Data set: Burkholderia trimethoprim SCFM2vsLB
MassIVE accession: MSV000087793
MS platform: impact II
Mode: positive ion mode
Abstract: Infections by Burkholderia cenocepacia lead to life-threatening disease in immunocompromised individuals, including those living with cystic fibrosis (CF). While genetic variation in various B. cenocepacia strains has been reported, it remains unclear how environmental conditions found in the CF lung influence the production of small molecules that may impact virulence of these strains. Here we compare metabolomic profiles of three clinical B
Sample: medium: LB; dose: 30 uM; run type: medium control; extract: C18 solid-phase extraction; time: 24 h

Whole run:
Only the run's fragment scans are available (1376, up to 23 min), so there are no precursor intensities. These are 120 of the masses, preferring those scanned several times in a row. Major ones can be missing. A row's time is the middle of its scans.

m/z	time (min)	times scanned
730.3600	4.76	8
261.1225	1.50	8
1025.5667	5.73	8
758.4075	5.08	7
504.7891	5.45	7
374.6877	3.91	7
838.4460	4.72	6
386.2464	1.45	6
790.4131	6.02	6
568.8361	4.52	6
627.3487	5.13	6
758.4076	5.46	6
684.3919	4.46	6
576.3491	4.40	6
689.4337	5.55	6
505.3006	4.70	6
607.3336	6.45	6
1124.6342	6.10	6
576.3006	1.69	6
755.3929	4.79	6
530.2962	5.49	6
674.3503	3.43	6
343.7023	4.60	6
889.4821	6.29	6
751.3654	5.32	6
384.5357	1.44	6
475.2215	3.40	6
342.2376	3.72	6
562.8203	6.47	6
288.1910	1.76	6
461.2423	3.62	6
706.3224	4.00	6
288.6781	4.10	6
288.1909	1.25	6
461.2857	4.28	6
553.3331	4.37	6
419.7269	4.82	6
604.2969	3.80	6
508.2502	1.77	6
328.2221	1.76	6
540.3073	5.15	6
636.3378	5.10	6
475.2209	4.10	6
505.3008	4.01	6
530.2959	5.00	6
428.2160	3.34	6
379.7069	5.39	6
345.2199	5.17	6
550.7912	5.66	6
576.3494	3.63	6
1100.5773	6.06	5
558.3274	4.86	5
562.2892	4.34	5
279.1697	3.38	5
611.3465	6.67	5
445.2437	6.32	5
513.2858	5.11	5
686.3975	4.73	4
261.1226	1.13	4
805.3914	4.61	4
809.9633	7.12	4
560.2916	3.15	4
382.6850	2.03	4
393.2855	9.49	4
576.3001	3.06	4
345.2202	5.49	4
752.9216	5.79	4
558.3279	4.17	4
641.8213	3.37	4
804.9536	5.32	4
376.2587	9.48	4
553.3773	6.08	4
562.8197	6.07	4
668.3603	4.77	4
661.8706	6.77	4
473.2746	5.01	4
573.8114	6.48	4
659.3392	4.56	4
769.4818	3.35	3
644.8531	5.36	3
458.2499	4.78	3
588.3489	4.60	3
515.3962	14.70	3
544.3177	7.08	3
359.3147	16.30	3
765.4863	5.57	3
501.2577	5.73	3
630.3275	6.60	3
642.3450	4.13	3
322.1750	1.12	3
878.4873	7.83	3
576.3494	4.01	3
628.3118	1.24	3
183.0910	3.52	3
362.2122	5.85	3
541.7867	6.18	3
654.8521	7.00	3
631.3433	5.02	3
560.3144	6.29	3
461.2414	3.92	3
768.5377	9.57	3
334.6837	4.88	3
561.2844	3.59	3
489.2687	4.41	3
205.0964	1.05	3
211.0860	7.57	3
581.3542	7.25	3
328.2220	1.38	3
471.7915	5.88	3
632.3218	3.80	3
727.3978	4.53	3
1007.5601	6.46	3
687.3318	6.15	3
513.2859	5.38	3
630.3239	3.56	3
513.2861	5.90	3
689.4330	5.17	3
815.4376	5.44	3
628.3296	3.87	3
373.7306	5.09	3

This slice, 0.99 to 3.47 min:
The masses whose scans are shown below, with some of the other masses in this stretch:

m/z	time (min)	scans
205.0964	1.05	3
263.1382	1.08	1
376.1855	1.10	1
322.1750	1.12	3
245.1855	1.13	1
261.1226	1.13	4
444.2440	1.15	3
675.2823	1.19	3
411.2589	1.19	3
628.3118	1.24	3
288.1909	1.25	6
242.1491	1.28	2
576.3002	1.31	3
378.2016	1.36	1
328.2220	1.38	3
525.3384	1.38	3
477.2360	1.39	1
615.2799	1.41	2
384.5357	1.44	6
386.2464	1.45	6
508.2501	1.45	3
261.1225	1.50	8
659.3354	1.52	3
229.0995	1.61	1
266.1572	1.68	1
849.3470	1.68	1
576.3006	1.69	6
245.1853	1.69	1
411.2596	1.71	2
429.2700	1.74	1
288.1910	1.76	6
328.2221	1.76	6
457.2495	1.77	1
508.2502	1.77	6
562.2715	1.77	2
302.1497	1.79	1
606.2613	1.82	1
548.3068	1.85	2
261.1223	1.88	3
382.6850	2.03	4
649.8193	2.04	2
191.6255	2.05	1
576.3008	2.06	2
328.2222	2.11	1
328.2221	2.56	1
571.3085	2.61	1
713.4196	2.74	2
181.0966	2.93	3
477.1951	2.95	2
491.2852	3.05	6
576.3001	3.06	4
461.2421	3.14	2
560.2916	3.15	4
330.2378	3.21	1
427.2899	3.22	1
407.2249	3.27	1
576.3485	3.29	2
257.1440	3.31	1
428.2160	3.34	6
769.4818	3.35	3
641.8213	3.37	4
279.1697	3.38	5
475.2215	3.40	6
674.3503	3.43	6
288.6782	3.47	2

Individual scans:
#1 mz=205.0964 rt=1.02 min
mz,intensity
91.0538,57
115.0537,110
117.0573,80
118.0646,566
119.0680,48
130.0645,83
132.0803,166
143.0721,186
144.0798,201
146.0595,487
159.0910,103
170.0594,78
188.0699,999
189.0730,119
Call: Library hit: Tryptophan; C11H12N2O2; [M+H]+; NC(Cc1c[nH]c2ccccc12)C(=O)O. Stereochemistry is not determined.
Assigned peaks: 188.0699 C11H10NO2+ loss of NH3; 170.0594 C11H8NO+ loss of H2O + NH3; 159.0910 C10H11N2+ tryptophan immonium; 146.0595 C9H8NO+ loss of C2H5NO; 144.0798 C10H10N+ loss of CH3NO2; 143.0721 C10H9N+•; 132.0803 C9H10N+ (piece *Cc1c[nH]c2ccccc12); 130.0645 C9H8N+ indolylmethyl (quinolinium); 118.0646 C8H8N+ (piece *c1c[nH]c2ccccc12); 115.0537 C9H7+ loss of C2H6N2O2; 91.0538 C7H7+

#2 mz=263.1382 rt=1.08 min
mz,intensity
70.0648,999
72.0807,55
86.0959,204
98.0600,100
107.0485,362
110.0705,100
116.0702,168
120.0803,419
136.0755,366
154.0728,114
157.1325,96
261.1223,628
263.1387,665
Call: Tentative composition C14H19N2O3+. Estimated probability 0.79.
Assigned peaks: 263.1387 C14H19N2O3+ (precursor); 154.0728 C7H10N2O2+•; 136.0755 C8H10NO+; 120.0803 C8H10N+; 116.0702 C5H10NO2+; 107.0485 C7H7O+; 98.0600 C5H8NO+; 86.0959 C5H12N+; 72.0807 C4H10N+; 70.0648 C4H8N+

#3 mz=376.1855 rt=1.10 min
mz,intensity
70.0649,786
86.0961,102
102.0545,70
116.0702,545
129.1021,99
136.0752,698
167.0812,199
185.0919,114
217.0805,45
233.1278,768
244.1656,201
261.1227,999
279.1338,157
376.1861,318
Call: C19H26N3O5+; most likely C19H25N3O5 as [M+H]+. No structure assigned. Estimated probability 0.98.
Structure candidates for C19H25N3O5 [M+H]+, most likely first: 46% Pro-Tyr-Pro, O=C(NC(Cc1ccc(O)cc1)C(=O)N1CCCC1C(=O)O)C1CCCN1; 6% Tyr-Pro-Pro, NC(Cc1ccc(O)cc1)C(=O)N1CCCC1C(=O)N1CCCC1C(=O)O; 48% not listed
Assigned peaks: 376.1861 C19H26N3O5+ (precursor); 279.1338 C14H19N2O4+ loss of C5H7NO; 261.1227 C14H17N2O3+; 244.1656 C11H22N3O3+; 233.1278 C13H17N2O2+; 217.0805 C8H13N2O5+; 185.0919 C8H13N2O3+; 167.0812 C8H11N2O2+; 136.0752 C8H10NO+; 129.1021 C6H13N2O+; 116.0702 C5H10NO2+; 102.0545 C4H8NO2+; 86.0961 C5H12N+; 70.0649 C4H8N+

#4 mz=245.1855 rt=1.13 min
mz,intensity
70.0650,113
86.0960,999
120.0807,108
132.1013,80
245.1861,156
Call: C12H25N2O3+; most likely C12H24N2O3 as [M+H]+. No structure assigned. Estimated probability 0.99.
Assigned peaks: 245.1861 C12H25N2O3+ (precursor); 132.1013 C6H14NO2+; 120.0807 C8H10N+; 86.0960 C5H12N+; 70.0650 C4H8N+

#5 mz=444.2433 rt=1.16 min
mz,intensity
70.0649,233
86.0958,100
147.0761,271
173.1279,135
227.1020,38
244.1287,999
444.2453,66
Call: C19H34N5O7+; most likely C19H33N5O7 as [M+H]+. No structure assigned. Estimated probability 0.96.
Assigned peaks: 444.2453 C19H34N5O7+ (precursor); 244.1287 C10H18N3O4+; 173.1279 C8H17N2O2+; 147.0761 C5H11N2O3+; 86.0958 C5H12N+; 70.0649 C4H8N+

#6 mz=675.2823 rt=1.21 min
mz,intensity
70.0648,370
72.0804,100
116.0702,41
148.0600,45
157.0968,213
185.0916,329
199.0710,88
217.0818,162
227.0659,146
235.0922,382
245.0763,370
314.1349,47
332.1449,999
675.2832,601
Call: Composition C27H43N6O14+; not identified further. Estimated probability 0.92.
Assigned peaks: 675.2832 C27H43N6O14+ (precursor); 332.1449 C13H22N3O7+; 245.0763 C9H13N2O6+; 235.0922 C8H15N2O6+; 227.0659 C9H11N2O5+; 199.0710 C8H11N2O4+; 185.0916 C8H13N2O3+; 157.0968 C7H13N2O2+; 148.0600 C5H10NO4+; 116.0702 C5H10NO2+; 72.0804 C4H10N+; 70.0648 C4H8N+

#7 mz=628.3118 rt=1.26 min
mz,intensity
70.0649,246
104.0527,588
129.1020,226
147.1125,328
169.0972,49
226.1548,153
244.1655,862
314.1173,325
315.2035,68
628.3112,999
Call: Composition C27H46N7O8S+; not identified further. Estimated probability 0.98. Likely class: Polypeptides.
Assigned peaks: 628.3112 C27H46N7O8S+ (precursor); 244.1655 C11H22N3O3+; 226.1548 C11H20N3O2+; 169.0972 C8H13N2O2+; 147.1125 C6H15N2O2+; 129.1020 C6H13N2O+; 104.0527 C4H10NS+; 70.0649 C4H8N+

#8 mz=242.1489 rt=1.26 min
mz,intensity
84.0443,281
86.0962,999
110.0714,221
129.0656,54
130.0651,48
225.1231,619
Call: C11H20N3O3+; most likely C11H19N3O3 as [M+H]+. No structure assigned. Estimated probability 0.82.
Structure candidates for C11H19N3O3 [M+H]+, most likely first: 51% CC(C)CC1NC(=O)C(CCC(N)=O)NC1=O; 4% 3-(5-butan-2-yl-3,6-dioxopiperazin-2-yl)propanamide, CCC(C)C1NC(=O)C(CCC(N)=O)NC1=O (in silico); 45% not listed
Assigned peaks: 225.1231 C11H17N2O3+ loss of NH3; 130.0651 C9H8N+; 129.0656 C5H9N2O2+; 110.0714 C5H8N3+; 86.0962 C5H12N+; 84.0443 C4H6NO+

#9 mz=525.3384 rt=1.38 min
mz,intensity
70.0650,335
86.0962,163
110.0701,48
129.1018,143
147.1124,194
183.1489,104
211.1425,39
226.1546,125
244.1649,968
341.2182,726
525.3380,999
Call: C25H45N6O6+; most likely C25H44N6O6 as [M+H]+. No structure assigned. Estimated probability 0.96. Likely class: Polypeptides.
Structure candidates for C25H44N6O6 [M+H]+, most likely first: 15% CCC(C)C(NC(=O)C(C)N)C(=O)N1CCCC1C(=O)N1CCCC1C(=O)NC(CCCCN)C(=O)O (in silico); 9% CC(C)CC(NC(=O)C(C)N)C(=O)N1CCCC1C(=O)N1CCCC1C(=O)NC(CCCCN)C(=O)O (in silico); 76% not listed
Assigned peaks: 525.3380 C25H45N6O6+ (precursor); 341.2182 C16H29N4O4+; 244.1649 C11H22N3O3+; 226.1546 C11H20N3O2+; 183.1489 C10H19N2O+; 147.1124 C6H15N2O2+; 129.1018 C6H13N2O+; 110.0701 C5H8N3+; 86.0962 C5H12N+; 70.0650 C4H8N+

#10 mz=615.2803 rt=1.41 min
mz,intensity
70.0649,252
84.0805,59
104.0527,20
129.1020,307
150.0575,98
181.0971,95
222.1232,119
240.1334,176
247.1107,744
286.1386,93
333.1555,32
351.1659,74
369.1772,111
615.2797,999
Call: C26H43N6O9S+; most likely C26H42N6O9S as [M+H]+. No structure assigned. Estimated probability 0.95. Likely class: Polypeptides.
Structure candidates for C26H42N6O9S [M+H]+, most likely first: 21% CSCCC(NC(=O)C1CCCN1C(=O)C(CCC(=O)O)NC(=O)C(CCCCN)NC(=O)C1CCC(=O)N1)C(=O)O (in silico); 79% not listed
Assigned peaks: 615.2797 C26H43N6O9S+ (precursor); 351.1659 C16H23N4O5+; 333.1555 C16H21N4O4+; 286.1386 C12H20N3O5+; 240.1334 C11H18N3O3+; 222.1232 C11H16N3O2+; 181.0971 C9H13N2O2+; 150.0575 C5H12NO2S+; 129.1020 C6H13N2O+; 84.0805 C5H10N+; 70.0649 C4H8N+

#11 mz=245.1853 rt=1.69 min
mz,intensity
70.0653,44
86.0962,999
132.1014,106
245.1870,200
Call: C12H25N2O3+; most likely C12H24N2O3 as [M+H]+. No structure assigned. Estimated probability 0.93.
Assigned peaks: 245.1870 C12H25N2O3+ (precursor); 132.1014 C6H14NO2+; 86.0962 C5H12N+; 70.0653 C4H8N+

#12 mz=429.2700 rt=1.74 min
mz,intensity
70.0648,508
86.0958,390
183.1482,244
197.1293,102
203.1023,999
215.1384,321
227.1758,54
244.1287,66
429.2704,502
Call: C20H37N4O6+; most likely C20H36N4O6 as [M+H]+. No structure assigned. Estimated probability 0.98.
Structure candidates for C20H36N4O6 [M+H]+, most likely first: 5% CC(C)CC(N)C(=O)NC(CC(C)C)C(=O)N1CCCC1C(=O)NC(CO)C(=O)O (in silico); 5% CCC(C)C(NC(=O)C(N)CC(C)C)C(=O)N1CCCC1C(=O)NC(CO)C(=O)O (in silico); 3% CCC(C)C(N)C(=O)NC(C(=O)N1CCCC1C(=O)NC(CO)C(=O)O)C(C)CC (in silico); 87% not listed
Assigned peaks: 429.2704 C20H37N4O6+ (precursor); 244.1287 C10H18N3O4+; 227.1758 C12H23N2O2+; 215.1384 C10H19N2O3+; 203.1023 C8H15N2O4+; 183.1482 C10H19N2O+; 86.0958 C5H12N+; 70.0648 C4H8N+

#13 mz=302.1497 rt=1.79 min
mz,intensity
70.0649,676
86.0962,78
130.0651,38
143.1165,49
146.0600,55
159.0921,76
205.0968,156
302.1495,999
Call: [M+H]+ of C16H19N3O3; a weak lead is prolyltryptophan, O=C(O)C(Cc1c[nH]c2ccccc12)NC(=O)C1CCCN1 or something close to it. Estimated probability 0.64.
Assigned peaks: 302.1495 C16H20N3O3+ (precursor); 205.0968 C11H13N2O2+ loss of C5H7NO; 159.0921 C10H11N2+; 146.0600 C9H8NO+; 130.0651 C9H8N+; 86.0962 C5H12N+; 70.0649 C4H8N+

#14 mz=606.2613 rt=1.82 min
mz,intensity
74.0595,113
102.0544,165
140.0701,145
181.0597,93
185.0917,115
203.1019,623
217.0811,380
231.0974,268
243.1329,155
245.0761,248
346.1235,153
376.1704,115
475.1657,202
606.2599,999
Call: C24H40N5O13+; most likely C24H39N5O13 as [M+H]+. No structure assigned. Estimated probability 0.92.
Assigned peaks: 606.2599 C24H40N5O13+ (precursor); 475.1657 C18H27N4O11+; 376.1704 C15H26N3O8+; 346.1235 C13H20N3O8+; 245.0761 C9H13N2O6+; 243.1329 C11H19N2O4+; 231.0974 C9H15N2O5+; 217.0811 C8H13N2O5+; 203.1019 C8H15N2O4+; 185.0917 C8H13N2O3+; 181.0597 C8H9N2O3+; 140.0701 C7H10NO2+; 102.0544 C4H8NO2+; 74.0595 C3H8NO+

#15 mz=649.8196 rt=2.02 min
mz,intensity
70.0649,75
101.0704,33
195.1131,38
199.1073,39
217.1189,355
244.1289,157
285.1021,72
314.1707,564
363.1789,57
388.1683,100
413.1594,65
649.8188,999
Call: Low-mass fragments fit 101.0704 C4H9N2O+, 70.0649 C4H8N+. No formula scored well. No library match.

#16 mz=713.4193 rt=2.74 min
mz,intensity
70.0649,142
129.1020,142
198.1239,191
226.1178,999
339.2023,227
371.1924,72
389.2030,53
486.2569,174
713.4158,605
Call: Tentative composition C32H57N8O10+. Estimated probability 0.59.
Assigned peaks: 713.4158 C32H57N8O10+ (precursor); 486.2569 C23H38N2O9+•; 226.1178 C10H16N3O3+; 198.1239 C9H16N3O2+; 129.1020 C6H13N2O+; 70.0649 C4H8N+

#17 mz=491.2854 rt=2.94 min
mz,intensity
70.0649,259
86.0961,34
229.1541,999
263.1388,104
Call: [M+H]+ of C25H38N4O6; a weak lead is tyrosyl-l-valyl-l-prolyl-l-leucine, CC(C)CC(NC(=O)C1CCCN1C(=O)C(NC(=O)C(N)Cc1ccc(O)cc1)C(C)C)C(=O)O or something close to it. Estimated probability 0.52.
Structure candidates for C25H38N4O6 [M+H]+, most likely first: 33% tyrosyl-l-valyl-l-prolyl-l-leucine, CC(C)CC(NC(=O)C1CCCN1C(=O)C(NC(=O)C(N)Cc1ccc(O)cc1)C(C)C)C(=O)O; 4% CCC(C)C(NC(=O)C1CCCN1C(=O)C(NC(=O)C(N)Cc1ccc(O)cc1)C(C)C)C(=O)O (in silico); 63% not listed
Assigned peaks: 263.1388 C14H19N2O3+; 229.1541 C11H21N2O3+; 70.0649 C4H8N+

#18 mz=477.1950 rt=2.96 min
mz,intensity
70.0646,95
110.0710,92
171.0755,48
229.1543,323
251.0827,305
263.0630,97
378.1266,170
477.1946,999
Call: C20H30N4NaO8+; most likely C20H30N4O8 as [M+Na]+. No structure assigned. Estimated probability 0.89.
Structure candidates for C20H30N4O8 [M+Na]+, most likely first: 15% CC(C)C(NC(=O)C1CCCN1C(=O)C(CCC(=O)O)NC(=O)C1CCC(=O)N1)C(=O)O (in silico); 85% not listed
Assigned peaks: 477.1946 C20H30N4NaO8+ (precursor); 378.1266 C15H21N3NaO7+ loss of C5H9NO; 263.0630 C10H12N2NaO5+; 229.1543 C11H21N2O3+; 171.0755 C7H11N2O3+; 110.0710 C5H8N3+; 70.0646 C4H8N+

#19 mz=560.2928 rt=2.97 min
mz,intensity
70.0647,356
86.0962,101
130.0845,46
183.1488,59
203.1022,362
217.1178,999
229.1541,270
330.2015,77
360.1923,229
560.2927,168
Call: Low-mass fragments fit 86.0962 C5H12N+, 70.0647 C4H8N+. No formula scored well. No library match.

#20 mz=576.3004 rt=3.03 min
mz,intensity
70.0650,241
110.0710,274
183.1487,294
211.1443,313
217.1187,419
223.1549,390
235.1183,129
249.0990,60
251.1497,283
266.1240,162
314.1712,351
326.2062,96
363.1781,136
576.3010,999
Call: Low-mass fragments fit 110.0710 C5H8N3+, 70.0650 C4H8N+. No formula scored well. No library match.

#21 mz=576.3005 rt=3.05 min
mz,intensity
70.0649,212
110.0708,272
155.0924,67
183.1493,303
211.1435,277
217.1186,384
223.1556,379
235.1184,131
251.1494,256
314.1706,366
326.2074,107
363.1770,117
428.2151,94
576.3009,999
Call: Low-mass fragments fit 155.0924 C6H11N4O+, 110.0708 C5H8N3+, 70.0649 C4H8N+. No formula scored well. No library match.

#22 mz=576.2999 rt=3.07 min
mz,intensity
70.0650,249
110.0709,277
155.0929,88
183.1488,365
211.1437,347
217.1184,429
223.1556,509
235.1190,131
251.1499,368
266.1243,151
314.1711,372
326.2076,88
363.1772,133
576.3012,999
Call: Low-mass fragments fit 110.0709 C5H8N3+, 70.0650 C4H8N+. No formula scored well. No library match.

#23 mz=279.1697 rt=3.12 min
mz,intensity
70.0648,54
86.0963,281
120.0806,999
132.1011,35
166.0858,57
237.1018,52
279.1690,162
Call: [M+H]+ of C15H22N2O3; a weak lead is H-Phe-Leu-OH, CC(C)CC(NC(=O)C(N)Cc1ccccc1)C(=O)O or something close to it. Estimated probability 0.54.
Assigned peaks: 279.1690 C15H23N2O3+ (precursor); 166.0858 C9H12NO2+; 120.0806 C8H10N+; 86.0963 C5H12N+; 70.0648 C4H8N+

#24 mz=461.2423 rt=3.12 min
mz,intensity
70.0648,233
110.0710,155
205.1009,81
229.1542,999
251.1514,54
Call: Tentative composition C20H37N4O6S+. This scan alone may not settle the call. Estimated probability 0.73.
Assigned peaks: 229.1542 C11H21N2O3+; 110.0710 C5H8N3+; 70.0648 C4H8N+

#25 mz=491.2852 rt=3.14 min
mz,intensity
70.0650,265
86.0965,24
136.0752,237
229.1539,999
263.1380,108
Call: [M+H]+ of C25H38N4O6; a weak lead is tyrosyl-l-valyl-l-prolyl-l-leucine, CC(C)CC(NC(=O)C1CCCN1C(=O)C(NC(=O)C(N)Cc1ccc(O)cc1)C(C)C)C(=O)O or something close to it. Estimated probability 0.52.
Structure candidates for C25H38N4O6 [M+H]+, most likely first: 33% tyrosyl-l-valyl-l-prolyl-l-leucine, CC(C)CC(NC(=O)C1CCCN1C(=O)C(NC(=O)C(N)Cc1ccc(O)cc1)C(C)C)C(=O)O; 4% CCC(C)C(NC(=O)C1CCCN1C(=O)C(NC(=O)C(N)Cc1ccc(O)cc1)C(C)C)C(=O)O (in silico); 63% not listed
Assigned peaks: 263.1380 C14H19N2O3+; 229.1539 C11H21N2O3+; 136.0752 C8H10NO+; 70.0650 C4H8N+

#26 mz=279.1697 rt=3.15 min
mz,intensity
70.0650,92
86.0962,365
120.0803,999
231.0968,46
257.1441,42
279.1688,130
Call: C15H23N2O3+; most likely C15H22N2O3 as [M+H]+. No structure assigned. Estimated probability 0.90.
Structure candidates for C15H22N2O3 [M+H]+, most likely first: 28% H-Leu-Phe-OH, CC(C)CC(N)C(=O)NC(Cc1ccccc1)C(=O)O; 13% H-Phe-Leu-OH, CC(C)CC(NC(=O)C(N)Cc1ccccc1)C(=O)O; 8% Phenylalanylisoleucine, CCC(C)C(NC(=O)C(N)Cc1ccccc1)C(=O)O; 6% H-Ile-Phe, CCC(C)C(N)C(=O)NC(Cc1ccccc1)C(=O)O; 45% not listed
Assigned peaks: 279.1688 C15H23N2O3+ (precursor); 120.0803 C8H10N+; 86.0962 C5H12N+; 70.0650 C4H8N+

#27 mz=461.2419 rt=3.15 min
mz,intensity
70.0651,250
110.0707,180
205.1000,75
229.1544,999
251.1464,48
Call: Tentative composition C20H37N4O6S+. Estimated probability 0.75. Likely class: Carboxylic acids and derivatives.
Structure candidates for C20H36N4O6S [M+H]+, most likely first: 10% CCC(C)C(NC(=O)C1CCCN1C(=O)C(CCSC)NC(=O)C(N)C(C)O)C(=O)O (in silico); 3% CSCCC(NC(=O)C(N)C(C)O)C(=O)N1CCCC1C(=O)NC(CC(C)C)C(=O)O (in silico); 3% CSCCC(NC(=O)C(N)CCO)C(=O)N1CCCC1C(=O)NC(CC(C)C)C(=O)O (in silico); 84% not listed
Assigned peaks: 251.1464 C15H23OS+; 229.1544 C11H21N2O3+; 110.0707 C5H8N3+; 70.0651 C4H8N+

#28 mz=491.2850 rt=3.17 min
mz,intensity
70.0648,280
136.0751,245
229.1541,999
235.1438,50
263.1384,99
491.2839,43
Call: [M+H]+ of C25H38N4O6; a weak lead is tyrosyl-l-valyl-l-prolyl-l-leucine, CC(C)CC(NC(=O)C1CCCN1C(=O)C(NC(=O)C(N)Cc1ccc(O)cc1)C(C)C)C(=O)O or something close to it. Estimated probability 0.52.
Structure candidates for C25H38N4O6 [M+H]+, most likely first: 33% tyrosyl-l-valyl-l-prolyl-l-leucine, CC(C)CC(NC(=O)C1CCCN1C(=O)C(NC(=O)C(N)Cc1ccc(O)cc1)C(C)C)C(=O)O; 4% CCC(C)C(NC(=O)C1CCCN1C(=O)C(NC(=O)C(N)Cc1ccc(O)cc1)C(C)C)C(=O)O (in silico); 63% not listed
Assigned peaks: 491.2839 C25H39N4O6+ (precursor); 263.1384 C14H19N2O3+; 235.1438 C13H19N2O2+; 229.1541 C11H21N2O3+; 136.0751 C8H10NO+; 70.0648 C4H8N+

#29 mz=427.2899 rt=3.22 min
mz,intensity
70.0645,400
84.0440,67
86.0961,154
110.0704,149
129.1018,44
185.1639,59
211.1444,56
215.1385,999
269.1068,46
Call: C21H39N4O5+; most likely C21H38N4O5 as [M+H]+. No structure assigned. Estimated probability 0.97. Likely class: Polypeptides.
Structure candidates for C21H38N4O5 [M+H]+, most likely first: 15% CC(C)CC(NC(=O)C(N)C(C)C)C(=O)N1CCCC1C(=O)NC(C(=O)O)C(C)C; 7% CCC(C)C(NC(=O)C(N)C(C)C)C(=O)N1CCCC1C(=O)NC(C(=O)O)C(C)C (in silico); 78% not listed
Assigned peaks: 215.1385 C10H19N2O3+; 211.1444 C11H19N2O2+; 185.1639 C10H21N2O+; 129.1018 C6H13N2O+; 110.0704 C5H8N3+; 86.0961 C5H12N+; 84.0440 C4H6NO+; 70.0645 C4H8N+

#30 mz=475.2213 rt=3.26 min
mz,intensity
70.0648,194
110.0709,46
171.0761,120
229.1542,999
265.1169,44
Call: C20H35N4O7S+; most likely C20H34N4O7S as [M+H]+. No structure assigned. This scan alone may not settle the call. Estimated probability 0.93.
Structure candidates for C20H34N4O7S [M+H]+, most likely first: 7% CCC(C)C(NC(=O)C1CCCN1C(=O)C(CCSC)NC(=O)C(N)CC(=O)O)C(=O)O (in silico); 3% CSCCC(NC(=O)C(N)CC(=O)O)C(=O)N1CCCC1C(=O)NC(CC(C)C)C(=O)O (in silico); 90% not listed
Assigned peaks: 265.1169 C13H17N2O4+; 229.1542 C11H21N2O3+; 171.0761 C7H11N2O3+; 110.0709 C5H8N3+; 70.0648 C4H8N+

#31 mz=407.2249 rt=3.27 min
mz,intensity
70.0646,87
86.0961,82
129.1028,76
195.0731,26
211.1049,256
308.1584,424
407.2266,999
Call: C18H32N4NaO5+; most likely C18H32N4O5 as [M+Na]+. No structure assigned. Estimated probability 0.96.
Structure candidates for C18H32N4O5 [M+Na]+, most likely first: 12% CCC(C)C(N)C(=O)NCC(=O)N1CCCC1C(=O)NC(C(=O)O)C(C)C (in silico); 12% CC(C)CC(N)C(=O)NCC(=O)N1CCCC1C(=O)NC(C(=O)O)C(C)C (in silico); 76% not listed
Assigned peaks: 407.2266 C18H32N4NaO5+ (precursor); 211.1049 C8H16N2NaO3+; 195.0731 C7H12N2NaO3+; 129.1028 C6H13N2O+; 86.0961 C5H12N+; 70.0646 C4H8N+

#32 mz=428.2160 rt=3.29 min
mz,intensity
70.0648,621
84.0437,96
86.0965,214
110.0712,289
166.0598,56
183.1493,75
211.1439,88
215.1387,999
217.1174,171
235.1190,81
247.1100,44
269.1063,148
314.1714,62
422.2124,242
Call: Low-mass fragments fit 110.0712 C5H8N3+, 86.0965 C5H12N+, 84.0437 C4H6NO+, 70.0648 C4H8N+. No formula scored well. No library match.

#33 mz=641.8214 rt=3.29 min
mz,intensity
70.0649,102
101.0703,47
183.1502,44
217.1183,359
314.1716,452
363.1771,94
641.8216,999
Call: Low-mass fragments fit 101.0703 C4H9N2O+, 70.0649 C4H8N+. No formula scored well. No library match.

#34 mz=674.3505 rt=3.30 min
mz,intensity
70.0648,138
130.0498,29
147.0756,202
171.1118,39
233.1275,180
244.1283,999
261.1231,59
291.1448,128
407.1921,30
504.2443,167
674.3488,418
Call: [M+H]+ of C32H47N7O9; a weak lead is CC(N)C(=O)NC(C(=O)N1CCCC1C(=O)NC(Cc1ccc(O)cc1)C(=O)N1CCCC1C(=O)NC(CCC(N)=O)C(=O)O)C(C)C or something close to it. Estimated probability 0.50.
Assigned peaks: 674.3488 C32H48N7O9+ (precursor); 504.2443 C24H34N5O7+; 291.1448 C14H19N4O3+; 261.1231 C14H17N2O3+; 244.1283 C10H18N3O4+; 233.1275 C13H17N2O2+; 147.0756 C5H11N2O3+; 70.0648 C4H8N+

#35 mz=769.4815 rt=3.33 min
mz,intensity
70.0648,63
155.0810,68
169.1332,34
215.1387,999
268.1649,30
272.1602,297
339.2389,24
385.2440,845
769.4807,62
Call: Composition C36H65N8O10+; not identified further. Estimated probability 0.99. Likely class: Polypeptides.
Assigned peaks: 769.4807 C36H65N8O10+ (precursor); 215.1387 C10H19N2O3+; 155.0810 C7H11N2O2+; 70.0648 C4H8N+

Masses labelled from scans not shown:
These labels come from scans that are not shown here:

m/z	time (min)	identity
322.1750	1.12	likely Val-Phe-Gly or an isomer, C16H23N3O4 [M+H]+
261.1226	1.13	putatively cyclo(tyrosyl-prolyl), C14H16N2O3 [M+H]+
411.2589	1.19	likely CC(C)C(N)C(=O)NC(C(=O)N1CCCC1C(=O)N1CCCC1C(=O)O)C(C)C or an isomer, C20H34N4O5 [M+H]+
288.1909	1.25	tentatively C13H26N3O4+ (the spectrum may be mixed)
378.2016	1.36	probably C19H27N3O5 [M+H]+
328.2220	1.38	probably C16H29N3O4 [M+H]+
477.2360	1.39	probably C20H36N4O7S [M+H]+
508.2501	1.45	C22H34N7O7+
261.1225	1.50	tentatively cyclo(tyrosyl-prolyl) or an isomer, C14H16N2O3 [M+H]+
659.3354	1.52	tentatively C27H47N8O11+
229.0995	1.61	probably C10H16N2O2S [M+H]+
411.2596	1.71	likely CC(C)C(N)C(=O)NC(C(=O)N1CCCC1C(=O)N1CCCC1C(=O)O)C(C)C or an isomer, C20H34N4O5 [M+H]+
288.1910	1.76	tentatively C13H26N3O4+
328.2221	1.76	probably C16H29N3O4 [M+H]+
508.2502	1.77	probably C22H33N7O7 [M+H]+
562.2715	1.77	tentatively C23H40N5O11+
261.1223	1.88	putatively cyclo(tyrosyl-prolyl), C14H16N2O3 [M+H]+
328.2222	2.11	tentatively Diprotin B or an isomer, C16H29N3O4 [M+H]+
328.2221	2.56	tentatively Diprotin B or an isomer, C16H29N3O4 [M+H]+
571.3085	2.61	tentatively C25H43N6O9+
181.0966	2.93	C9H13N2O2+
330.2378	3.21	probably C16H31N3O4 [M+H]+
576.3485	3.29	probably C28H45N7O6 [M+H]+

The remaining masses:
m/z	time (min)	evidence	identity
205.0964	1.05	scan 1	putatively Tryptophan, C11H12N2O2 [M+H]+
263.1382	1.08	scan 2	tentatively C14H19N2O3+
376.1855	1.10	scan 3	probably C19H25N3O5 [M+H]+
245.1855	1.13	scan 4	probably C12H24N2O3 [M+H]+
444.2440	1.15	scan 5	probably C19H33N5O7 [M+H]+
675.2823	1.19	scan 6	C27H43N6O14+
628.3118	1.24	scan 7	C27H46N7O8S+
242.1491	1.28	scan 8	probably C11H19N3O3 [M+H]+
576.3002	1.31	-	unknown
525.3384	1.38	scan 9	probably C25H44N6O6 [M+H]+
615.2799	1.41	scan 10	probably C26H42N6O9S [M+H]+
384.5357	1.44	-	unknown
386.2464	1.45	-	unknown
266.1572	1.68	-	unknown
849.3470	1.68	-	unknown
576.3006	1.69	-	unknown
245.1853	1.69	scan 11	probably C12H24N2O3 [M+H]+
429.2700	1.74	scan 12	probably C20H36N4O6 [M+H]+
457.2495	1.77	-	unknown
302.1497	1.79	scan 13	tentatively prolyltryptophan or an isomer, C16H19N3O3 [M+H]+
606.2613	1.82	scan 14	probably C24H39N5O13 [M+H]+
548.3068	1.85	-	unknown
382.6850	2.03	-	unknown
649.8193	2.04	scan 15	unknown
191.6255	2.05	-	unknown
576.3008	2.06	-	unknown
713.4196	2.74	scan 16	tentatively C32H57N8O10+
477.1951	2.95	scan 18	probably C20H30N4O8 [M+Na]+
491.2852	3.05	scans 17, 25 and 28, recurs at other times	tentatively tyrosyl-l-valyl-l-prolyl-l-leucine or an isomer, C25H38N4O6 [M+H]+ (perhaps background, or a peak's tail)
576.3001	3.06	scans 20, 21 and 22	unknown
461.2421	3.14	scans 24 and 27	tentatively C20H37N4O6S+
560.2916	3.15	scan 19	unknown
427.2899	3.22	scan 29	probably C21H38N4O5 [M+H]+
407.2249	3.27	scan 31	probably C18H32N4O5 [M+Na]+
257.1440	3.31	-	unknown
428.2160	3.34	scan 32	unknown
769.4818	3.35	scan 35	C36H65N8O10+
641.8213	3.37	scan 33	unknown
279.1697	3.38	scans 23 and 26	tentatively H-Phe-Leu-OH or an isomer, C15H22N2O3 [M+H]+
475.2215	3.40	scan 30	probably C20H34N4O7S [M+H]+
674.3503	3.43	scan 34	tentatively CC(N)C(=O)NC(C(=O)N1CCCC1C(=O)NC(Cc1ccc(O)cc1)C(=O)N1CCCC1C(=O)NC(CCC(N)=O)C(=O)O)C(C)C or an isomer, C32H47N7O9 [M+H]+
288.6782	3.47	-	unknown